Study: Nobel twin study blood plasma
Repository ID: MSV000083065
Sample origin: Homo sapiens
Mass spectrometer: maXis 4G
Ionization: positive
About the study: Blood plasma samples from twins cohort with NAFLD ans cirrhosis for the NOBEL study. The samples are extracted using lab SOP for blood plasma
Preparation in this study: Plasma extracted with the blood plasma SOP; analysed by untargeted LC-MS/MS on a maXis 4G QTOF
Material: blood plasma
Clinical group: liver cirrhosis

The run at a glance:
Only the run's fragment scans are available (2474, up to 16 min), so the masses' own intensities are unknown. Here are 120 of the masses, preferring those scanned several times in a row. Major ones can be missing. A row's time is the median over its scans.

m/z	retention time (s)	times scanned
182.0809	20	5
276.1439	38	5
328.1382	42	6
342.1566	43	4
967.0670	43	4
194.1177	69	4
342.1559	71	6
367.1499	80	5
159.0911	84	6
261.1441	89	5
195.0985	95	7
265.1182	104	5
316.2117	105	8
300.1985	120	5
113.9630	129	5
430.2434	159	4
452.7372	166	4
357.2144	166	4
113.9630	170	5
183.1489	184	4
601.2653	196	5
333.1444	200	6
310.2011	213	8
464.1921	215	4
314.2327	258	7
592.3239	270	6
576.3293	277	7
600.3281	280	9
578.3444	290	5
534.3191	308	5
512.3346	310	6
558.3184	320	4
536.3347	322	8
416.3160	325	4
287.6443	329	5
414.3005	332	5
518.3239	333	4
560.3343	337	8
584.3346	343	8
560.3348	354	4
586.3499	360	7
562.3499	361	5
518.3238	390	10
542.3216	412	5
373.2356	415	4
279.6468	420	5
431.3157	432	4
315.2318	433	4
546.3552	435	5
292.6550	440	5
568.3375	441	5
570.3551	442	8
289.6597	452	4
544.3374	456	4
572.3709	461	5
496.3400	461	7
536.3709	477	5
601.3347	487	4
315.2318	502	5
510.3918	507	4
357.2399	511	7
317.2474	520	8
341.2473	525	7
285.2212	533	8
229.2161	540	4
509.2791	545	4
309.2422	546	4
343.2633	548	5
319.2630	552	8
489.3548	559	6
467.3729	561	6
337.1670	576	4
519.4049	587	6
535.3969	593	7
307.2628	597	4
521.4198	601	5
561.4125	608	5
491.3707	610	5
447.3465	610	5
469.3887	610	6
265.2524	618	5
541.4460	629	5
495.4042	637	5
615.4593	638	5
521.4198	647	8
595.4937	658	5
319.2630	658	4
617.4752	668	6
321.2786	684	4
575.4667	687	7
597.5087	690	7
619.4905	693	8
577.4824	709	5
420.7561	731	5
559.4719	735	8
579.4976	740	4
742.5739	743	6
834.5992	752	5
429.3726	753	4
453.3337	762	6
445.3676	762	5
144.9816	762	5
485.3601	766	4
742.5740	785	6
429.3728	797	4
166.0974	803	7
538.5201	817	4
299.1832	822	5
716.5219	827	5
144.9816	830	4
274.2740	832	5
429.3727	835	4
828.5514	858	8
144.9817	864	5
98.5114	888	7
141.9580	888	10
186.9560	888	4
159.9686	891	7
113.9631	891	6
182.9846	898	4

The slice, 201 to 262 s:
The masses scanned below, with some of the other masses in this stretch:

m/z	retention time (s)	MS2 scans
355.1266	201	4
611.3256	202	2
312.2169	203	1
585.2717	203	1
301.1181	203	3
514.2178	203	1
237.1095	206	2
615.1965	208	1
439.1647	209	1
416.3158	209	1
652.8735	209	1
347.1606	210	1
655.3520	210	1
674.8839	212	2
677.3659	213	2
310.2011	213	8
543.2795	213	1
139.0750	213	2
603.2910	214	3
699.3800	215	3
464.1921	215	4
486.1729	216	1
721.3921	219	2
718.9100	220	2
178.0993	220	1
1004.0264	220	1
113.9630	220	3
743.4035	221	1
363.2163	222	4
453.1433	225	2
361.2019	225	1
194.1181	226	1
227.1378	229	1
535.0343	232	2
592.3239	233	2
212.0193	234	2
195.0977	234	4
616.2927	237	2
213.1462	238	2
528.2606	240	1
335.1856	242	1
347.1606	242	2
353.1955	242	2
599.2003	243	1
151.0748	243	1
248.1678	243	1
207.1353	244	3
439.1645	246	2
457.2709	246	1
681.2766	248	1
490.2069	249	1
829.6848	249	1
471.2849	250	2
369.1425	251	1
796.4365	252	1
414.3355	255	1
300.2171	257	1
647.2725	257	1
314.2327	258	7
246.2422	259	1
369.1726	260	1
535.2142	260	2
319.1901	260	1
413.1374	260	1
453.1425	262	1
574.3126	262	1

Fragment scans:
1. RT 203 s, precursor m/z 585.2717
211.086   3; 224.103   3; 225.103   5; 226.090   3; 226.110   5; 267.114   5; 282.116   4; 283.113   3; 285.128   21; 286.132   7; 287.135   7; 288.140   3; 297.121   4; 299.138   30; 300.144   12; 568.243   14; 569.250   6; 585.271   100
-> Ion formula probably C33H37N4O6+.
Annotated peaks: 211.086: C13H11N2O+ | 224.103: C10H14N3O3+ | 226.110: C14H14N2O+• | 297.121: C17H17N2O3+ | 299.138: C17H19N2O3+ | 568.243: C33H34N3O6+ | 569.250: C33H35N3O6+• | 585.271: C33H37N4O6+ precursor
Candidates for C33H36N4O6 [M+H]+, with the chance of each: C=CC1=C(C)C(=O)NC1=Cc1[nH]c(Cc2[nH]c(C=C3N=C4OCCC4=C3C)c(C)c2CCC(=O)O)c(CCC(=O)O)c1C: 7% | C=C=c1c(C)c(O)[nH]c1=Cc1[nH]c(Cc2[nH]c(C=c3[nH]c(O)c(C)c3=C=C)c(C)c2CCC(=O)O)c(CCC(=O)O)c1C: 7% | Lumirubin, C=CC1=C(C)C(=Cc2[nH]c(CC3=C(CCC(=O)O)C4(C)CC=C5C(=CC4=N3)NC(=O)C5C)c(CCC(=O)O)c2C)NC1=O: 7% | CC=C1C(=Cc2[nH]c(C=c3[nH]c4c(c3CCC(=O)O)CCC3=C(CC)C(=O)N=C3C=4)c(CCC(=O)O)c2C)NC(=O)C1C: 4% | something else: 75%

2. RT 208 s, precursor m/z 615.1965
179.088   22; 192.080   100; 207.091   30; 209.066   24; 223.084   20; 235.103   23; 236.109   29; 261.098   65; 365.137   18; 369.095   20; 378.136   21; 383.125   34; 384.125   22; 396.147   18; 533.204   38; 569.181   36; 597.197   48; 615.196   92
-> Likely formula C28H31ClN6O8 ([M+H]+, ion C28H32ClN6O8+).
Annotated peaks: 192.080: C14H10N+ | 207.091: C14H11N2+ | 209.066: C8H9N4O3+ | 223.084: C8H16ClN2O3+ | 235.103: C7H15N4O5+ | 261.098: C12H13N4O3+ | 384.125: C24H19ClN3+ | 615.196: C28H32ClN6O8+ precursor
Candidates for C28H31ClN6O8 [M+H]+, with the chance of each: O=C(O)C1OC(n2nnnc2-c2ccccc2-c2ccc(Cn3c(CCCCO)nc(Cl)c3CO)cc2)C(O)C(O)C1O (in silico): 9% | O=C(O)C1OC(n2nnc(-c3ccccc3-c3ccc(Cn4c(CCCCO)nc(Cl)c4CO)cc3)n2)C(O)C(O)C1O (in silico): 7% | something else: 84%

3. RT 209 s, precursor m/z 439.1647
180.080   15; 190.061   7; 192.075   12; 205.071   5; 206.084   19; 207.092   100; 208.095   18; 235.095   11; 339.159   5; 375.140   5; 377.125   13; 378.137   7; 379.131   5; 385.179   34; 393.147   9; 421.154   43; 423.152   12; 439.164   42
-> [M+H]+ of C22H23ClN6O2; a weak lead is CC(O)CCc1nc(Cl)c(CO)n1Cc1ccc(-c2ccccc2-c2nn[nH]n2)cc1 or something close to it. Likely class: Azoles.
Annotated peaks: 180.080: C13H10N+ | 190.061: C9H8N3O2+ | 192.075: C9H10N3O2+ | 205.071: C9H9N4O2+ | 206.084: C14H10N2+• | 207.092: C14H11N2+ | 235.095: C8H16ClN4O2+ | 339.159: C22H19N4+ | 377.125: C20H18ClN6+ | 379.131: C21H20ClN4O+ | 421.154: C22H22ClN6O+ | 439.164: C22H24ClN6O2+ precursor
Candidates for C22H23ClN6O2 [M+H]+, with the chance of each: CC(O)CCc1nc(Cl)c(CO)n1Cc1ccc(-c2ccccc2-c2nn[nH]n2)cc1: 5% | CCCC(O)c1nc(Cl)c(CO)n1Cc1ccc(-c2ccccc2-c2nn[nH]n2)cc1: 5% | something else: 90%

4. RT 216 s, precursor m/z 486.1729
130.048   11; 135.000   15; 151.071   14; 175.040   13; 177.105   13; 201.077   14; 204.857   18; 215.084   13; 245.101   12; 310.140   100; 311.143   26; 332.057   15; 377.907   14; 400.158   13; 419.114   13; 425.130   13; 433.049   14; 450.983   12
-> Composition C23H29NNaO9+; not identified further. This ion alone may not settle the call.

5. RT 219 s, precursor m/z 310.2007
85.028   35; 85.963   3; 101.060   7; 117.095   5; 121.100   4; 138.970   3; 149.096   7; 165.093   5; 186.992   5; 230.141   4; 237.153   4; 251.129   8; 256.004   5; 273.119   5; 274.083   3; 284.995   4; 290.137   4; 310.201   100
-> Composition C17H28NO4+; not identified further. Likely class: Fatty Acyls.
Annotated peaks: 85.028: C4H5O2+ | 101.060: C5H9O2+ | 121.100: C9H13+ | 149.096: C10H13O+ | 310.201: C17H28NO4+ precursor

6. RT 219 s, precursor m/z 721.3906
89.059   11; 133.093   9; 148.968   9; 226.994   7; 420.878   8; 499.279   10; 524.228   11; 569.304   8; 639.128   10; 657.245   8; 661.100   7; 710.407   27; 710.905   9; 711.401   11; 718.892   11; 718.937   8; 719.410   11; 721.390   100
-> Ion formula probably C42H57O10+. This scan alone may not settle the call.

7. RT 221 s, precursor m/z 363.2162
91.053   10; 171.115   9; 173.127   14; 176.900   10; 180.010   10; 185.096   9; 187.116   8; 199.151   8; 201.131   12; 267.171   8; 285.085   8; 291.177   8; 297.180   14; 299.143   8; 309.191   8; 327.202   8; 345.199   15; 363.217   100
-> Ion formula probably C21H31O5+.

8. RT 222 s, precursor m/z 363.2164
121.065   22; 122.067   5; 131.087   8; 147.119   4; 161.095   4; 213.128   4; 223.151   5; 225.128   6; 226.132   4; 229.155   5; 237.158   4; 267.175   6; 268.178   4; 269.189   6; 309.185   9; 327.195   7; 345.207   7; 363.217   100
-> Composition C21H31O5+; not identified further.

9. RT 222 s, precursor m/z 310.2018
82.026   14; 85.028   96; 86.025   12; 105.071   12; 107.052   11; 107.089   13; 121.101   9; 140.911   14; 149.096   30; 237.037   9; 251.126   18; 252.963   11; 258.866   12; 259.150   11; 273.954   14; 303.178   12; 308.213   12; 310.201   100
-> Composition C17H28NO4+; not identified further.

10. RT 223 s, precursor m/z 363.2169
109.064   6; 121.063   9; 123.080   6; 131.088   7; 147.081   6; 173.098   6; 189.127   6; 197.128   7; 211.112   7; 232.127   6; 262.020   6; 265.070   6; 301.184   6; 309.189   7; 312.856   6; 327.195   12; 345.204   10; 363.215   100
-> Likely formula C21H30O5 ([M+H]+, ion C21H31O5+).

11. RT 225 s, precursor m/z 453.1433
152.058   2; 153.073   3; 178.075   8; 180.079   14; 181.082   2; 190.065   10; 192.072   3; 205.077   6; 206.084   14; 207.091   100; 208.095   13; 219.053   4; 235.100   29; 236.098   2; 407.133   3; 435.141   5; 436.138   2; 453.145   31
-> Likely formula C22H21ClN6O3 ([M+H]+, ion C22H22ClN6O3+).
Annotated peaks: 190.065: C14H8N+ | 205.077: C13H14Cl+ | 206.084: C14H10N2+• | 207.091: C14H11N2+ | 235.100: C13H16ClN2+ | 453.145: C22H22ClN6O3+ precursor
Candidates for C22H21ClN6O3 [M+H]+, with the chance of each: CC(O)CCc1nc(Cl)c(C(=O)O)n1Cc1ccc(-c2ccccc2-c2nn[nH]n2)cc1 (in silico): 9% | CCCC(O)c1nc(Cl)c(C(=O)O)n1Cc1ccc(-c2ccccc2-c2nn[nH]n2)cc1 (in silico): 3% | something else: 88%

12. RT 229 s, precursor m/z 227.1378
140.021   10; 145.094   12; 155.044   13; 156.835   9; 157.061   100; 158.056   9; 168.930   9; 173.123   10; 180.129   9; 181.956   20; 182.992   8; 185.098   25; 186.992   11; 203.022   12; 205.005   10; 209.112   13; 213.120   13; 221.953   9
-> Composition C11H19N2O3+; not identified further. This scan alone may not settle the call.

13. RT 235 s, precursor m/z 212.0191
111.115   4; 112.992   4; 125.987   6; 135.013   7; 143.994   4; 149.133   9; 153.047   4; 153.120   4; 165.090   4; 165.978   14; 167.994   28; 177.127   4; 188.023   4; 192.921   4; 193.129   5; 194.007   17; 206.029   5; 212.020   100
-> Composition C9H10NOS2+; not identified further. This scan alone may not settle the call.

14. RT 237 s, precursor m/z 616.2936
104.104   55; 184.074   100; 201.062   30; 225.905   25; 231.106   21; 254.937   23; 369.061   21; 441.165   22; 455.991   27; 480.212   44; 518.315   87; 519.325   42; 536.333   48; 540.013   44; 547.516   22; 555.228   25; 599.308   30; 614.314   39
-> Neutral losses: H3PO4 to 518.315.

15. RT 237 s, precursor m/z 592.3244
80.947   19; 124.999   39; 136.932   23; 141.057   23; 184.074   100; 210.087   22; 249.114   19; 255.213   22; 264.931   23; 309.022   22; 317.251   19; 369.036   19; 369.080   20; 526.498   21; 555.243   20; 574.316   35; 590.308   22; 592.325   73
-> Likely formula C28H50NO10P ([M+H]+, ion C28H51NO10P+).

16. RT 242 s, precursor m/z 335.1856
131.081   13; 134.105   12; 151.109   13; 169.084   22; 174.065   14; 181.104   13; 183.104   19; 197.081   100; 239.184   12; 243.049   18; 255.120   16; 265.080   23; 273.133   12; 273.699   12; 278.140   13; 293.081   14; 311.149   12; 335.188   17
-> Ion formula probably C19H27O5+. This scan alone may not settle the call. Some main peaks are unassigned, so the spectrum may be mixed.

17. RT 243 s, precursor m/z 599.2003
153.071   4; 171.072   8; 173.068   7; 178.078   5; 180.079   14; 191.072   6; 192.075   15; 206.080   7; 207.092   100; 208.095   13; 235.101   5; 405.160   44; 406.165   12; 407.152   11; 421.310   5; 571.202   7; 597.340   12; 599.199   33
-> Likely formula C28H31ClN6O7 ([M+H]+, ion C28H32ClN6O7+).
Annotated peaks: 180.079: C13H10N+ | 192.075: C9H10N3O2+ | 407.152: C24H24ClN2O2+ | 599.199: C28H32ClN6O7+ precursor
Candidates for C28H31ClN6O7 [M+H]+, with the chance of each: losartan n2-glucuronide, CCCCc1nc(Cl)c(CO)n1Cc1ccc(-c2ccccc2-c2nnn(C3OC(C(=O)O)C(O)C(O)C3O)n2)cc1: 43% | CCCCc1nc(Cl)c(COC2OC(C(=O)O)C(O)C(O)C2O)n1Cc1ccc(-c2ccccc2-c2nn[nH]n2)cc1: 18% | something else: 39%

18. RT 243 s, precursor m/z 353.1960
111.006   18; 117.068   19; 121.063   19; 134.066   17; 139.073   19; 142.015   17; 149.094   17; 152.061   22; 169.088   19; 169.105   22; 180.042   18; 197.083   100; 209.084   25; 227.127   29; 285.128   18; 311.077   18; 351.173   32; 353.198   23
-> Ion formula probably C19H29O6+. This scan alone may not settle the call. Some main peaks are unassigned, so the spectrum may be mixed.

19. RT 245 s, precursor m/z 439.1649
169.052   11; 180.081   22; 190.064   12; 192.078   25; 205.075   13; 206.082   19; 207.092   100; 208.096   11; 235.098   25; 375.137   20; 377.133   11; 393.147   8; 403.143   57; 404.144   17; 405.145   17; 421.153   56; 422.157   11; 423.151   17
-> Likely formula C22H23ClN6O2 ([M+H]+, ion C22H24ClN6O2+).
Annotated peaks: 169.052: C8H10ClN2+ | 180.081: C13H10N+ | 190.064: C14H8N+ | 192.078: C8H15ClNO2+ | 205.075: C14H9N2+ | 206.082: C14H10N2+• | 207.092: C14H11N2+ | 235.098: C14H11N4+ | 403.143: C22H20ClN6+ | 421.153: C22H22ClN6O+
Candidates for C22H23ClN6O2 [M+H]+, with the chance of each: CC(O)CCc1nc(Cl)c(CO)n1Cc1ccc(-c2ccccc2-c2nn[nH]n2)cc1: 19% | CCCC(O)c1nc(Cl)c(CO)n1Cc1ccc(-c2ccccc2-c2nn[nH]n2)cc1: 15% | something else: 66%

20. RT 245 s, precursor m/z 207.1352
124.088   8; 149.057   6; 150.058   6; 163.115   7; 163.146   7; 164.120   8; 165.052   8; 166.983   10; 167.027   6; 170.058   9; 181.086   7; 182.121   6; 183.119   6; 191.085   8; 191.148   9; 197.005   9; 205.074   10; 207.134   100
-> Ion formula probably C11H20NaO2+. This ion alone may not settle the call.

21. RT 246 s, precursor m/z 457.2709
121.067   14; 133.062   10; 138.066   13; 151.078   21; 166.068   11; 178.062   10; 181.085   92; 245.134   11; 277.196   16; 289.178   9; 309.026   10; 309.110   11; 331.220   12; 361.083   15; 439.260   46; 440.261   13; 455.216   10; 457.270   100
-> Ion formula probably C26H37N2O5+. This scan alone may not settle the call.

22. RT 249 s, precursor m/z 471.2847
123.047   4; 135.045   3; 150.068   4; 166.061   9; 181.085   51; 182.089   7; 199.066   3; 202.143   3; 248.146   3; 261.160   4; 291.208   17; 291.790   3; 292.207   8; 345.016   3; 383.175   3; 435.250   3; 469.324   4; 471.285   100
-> Likely formula C27H38N2O5 ([M+H]+, ion C27H39N2O5+).
Annotated peaks: 166.061: C9H10O3+• | 181.085: C10H13O3+ | 202.143: C10H20NO3+ | 261.160: C15H21N2O2+ | 471.285: C27H39N2O5+ precursor

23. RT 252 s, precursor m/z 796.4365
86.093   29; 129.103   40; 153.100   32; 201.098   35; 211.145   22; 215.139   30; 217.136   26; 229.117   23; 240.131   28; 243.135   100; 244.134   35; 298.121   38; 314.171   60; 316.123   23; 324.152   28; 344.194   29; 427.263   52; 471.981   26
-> Low-mass fragments fit 129.103 C6H13N2O+.

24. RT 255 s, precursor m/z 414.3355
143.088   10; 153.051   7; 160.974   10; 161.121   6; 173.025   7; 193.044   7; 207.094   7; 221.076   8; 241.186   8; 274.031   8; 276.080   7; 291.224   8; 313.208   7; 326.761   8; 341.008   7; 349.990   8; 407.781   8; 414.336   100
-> No annotation.

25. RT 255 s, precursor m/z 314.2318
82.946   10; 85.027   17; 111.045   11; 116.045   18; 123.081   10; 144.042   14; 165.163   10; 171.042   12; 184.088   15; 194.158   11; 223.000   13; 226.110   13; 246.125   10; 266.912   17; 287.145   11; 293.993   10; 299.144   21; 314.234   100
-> Low-mass fragments fit 165.163 C12H21+, 123.081 C8H11O+.

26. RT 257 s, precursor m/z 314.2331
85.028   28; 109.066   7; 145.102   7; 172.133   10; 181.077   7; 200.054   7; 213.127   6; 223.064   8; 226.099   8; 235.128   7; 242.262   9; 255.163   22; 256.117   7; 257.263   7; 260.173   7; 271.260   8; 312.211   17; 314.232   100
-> Ion formula probably C17H32NO4+. This scan alone may not settle the call.

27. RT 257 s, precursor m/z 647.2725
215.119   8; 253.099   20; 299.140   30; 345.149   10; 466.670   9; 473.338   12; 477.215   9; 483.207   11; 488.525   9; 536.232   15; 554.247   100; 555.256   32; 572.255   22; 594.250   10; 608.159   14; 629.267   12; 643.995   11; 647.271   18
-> No confident match or formula.

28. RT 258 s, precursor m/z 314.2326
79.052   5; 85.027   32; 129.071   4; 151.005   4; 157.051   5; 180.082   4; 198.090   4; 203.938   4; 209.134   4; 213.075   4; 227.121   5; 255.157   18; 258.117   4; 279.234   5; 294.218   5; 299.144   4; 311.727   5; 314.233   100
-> Ion formula probably C17H32NO4+.

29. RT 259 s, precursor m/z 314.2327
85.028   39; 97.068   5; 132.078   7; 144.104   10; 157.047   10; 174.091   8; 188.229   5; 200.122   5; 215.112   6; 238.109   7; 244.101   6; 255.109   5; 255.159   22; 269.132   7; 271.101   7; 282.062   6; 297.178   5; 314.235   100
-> Neutral losses: C3H9N to 255.159. Low-mass fragments fit 85.028 C4H5O2+.

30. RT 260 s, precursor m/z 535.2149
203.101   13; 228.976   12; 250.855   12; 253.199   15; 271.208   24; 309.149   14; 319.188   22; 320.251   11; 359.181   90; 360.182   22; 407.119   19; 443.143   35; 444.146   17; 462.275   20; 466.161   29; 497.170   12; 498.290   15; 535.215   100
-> Neutral losses: C6H8O6 to 359.181.

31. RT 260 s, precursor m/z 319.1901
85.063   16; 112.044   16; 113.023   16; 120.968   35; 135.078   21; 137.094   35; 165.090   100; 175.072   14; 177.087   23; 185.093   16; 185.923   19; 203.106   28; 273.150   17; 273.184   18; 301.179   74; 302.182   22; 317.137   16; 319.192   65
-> Neutral losses: H2O to 301.179, CH2O2 to 273.184. Low-mass fragments fit 113.023 C5H5O3+.

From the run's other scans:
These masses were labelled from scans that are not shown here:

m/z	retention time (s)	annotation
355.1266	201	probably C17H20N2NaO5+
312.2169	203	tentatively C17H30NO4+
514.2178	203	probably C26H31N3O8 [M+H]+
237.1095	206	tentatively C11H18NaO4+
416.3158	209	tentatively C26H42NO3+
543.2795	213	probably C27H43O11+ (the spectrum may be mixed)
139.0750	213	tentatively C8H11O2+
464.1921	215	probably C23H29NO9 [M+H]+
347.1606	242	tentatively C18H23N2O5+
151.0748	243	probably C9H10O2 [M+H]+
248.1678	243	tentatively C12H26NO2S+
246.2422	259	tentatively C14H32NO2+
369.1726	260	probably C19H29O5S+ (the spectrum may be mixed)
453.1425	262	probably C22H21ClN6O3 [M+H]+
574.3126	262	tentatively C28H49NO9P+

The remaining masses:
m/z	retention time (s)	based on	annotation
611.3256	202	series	probably an ethoxylated polymer, one of a series with steps of C2H4O
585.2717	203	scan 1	tentatively C33H37N4O6+
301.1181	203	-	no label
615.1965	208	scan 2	probably C28H31ClN6O8 [M+H]+
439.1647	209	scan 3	tentatively CC(O)CCc1nc(Cl)c(CO)n1Cc1ccc(-c2ccccc2-c2nn[nH]n2)cc1 or an isomer, C22H23ClN6O2 [M+H]+
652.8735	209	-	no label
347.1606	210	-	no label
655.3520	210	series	probably an ethoxylated polymer, one of a series with steps of C2H4O
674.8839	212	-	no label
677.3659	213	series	probably an ethoxylated polymer, one of a series with steps of C2H4O
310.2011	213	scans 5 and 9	C17H28NO4+
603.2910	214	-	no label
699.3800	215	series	probably an ethoxylated polymer, one of a series with steps of C2H4O
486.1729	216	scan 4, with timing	probably [M+Na]+ of the molecule that gives 464.1921 (C23H29NO9)
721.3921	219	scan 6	tentatively C42H57O10+, in a PEG-type series, so probably a contaminant
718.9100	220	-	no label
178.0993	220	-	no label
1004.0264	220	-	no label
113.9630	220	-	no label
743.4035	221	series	probably an ethoxylated polymer, one of a series with steps of C2H4O
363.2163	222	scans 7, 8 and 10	probably C21H30O5 [M+H]+
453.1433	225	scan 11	probably C22H21ClN6O3 [M+H]+
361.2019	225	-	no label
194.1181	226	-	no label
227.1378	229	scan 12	probably C11H19N2O3+
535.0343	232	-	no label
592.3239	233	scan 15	probably C28H50NO10P [M+H]+
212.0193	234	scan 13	probably C9H10NOS2+
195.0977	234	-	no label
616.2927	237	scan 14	no label
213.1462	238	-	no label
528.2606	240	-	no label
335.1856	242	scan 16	tentatively C19H27O5+ (the spectrum may be mixed)
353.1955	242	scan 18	tentatively C19H29O6+ (the spectrum may be mixed)
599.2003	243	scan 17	probably C28H31ClN6O7 [M+H]+
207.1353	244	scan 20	tentatively C11H20NaO2+
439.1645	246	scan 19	probably C22H23ClN6O2 [M+H]+
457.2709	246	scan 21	tentatively C26H37N2O5+
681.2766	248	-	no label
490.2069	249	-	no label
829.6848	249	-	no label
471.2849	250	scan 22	probably C27H38N2O5 [M+H]+
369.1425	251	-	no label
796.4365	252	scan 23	no label
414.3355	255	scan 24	no label
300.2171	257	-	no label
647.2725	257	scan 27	no label
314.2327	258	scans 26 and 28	tentatively C17H32NO4+
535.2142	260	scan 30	no label
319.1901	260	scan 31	no label
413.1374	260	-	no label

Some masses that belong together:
- At 215 s, 2 masses probably come from one molecule, C23H29NO9: 464.1921 [M+H]+ and 486.1729 [M+Na]+.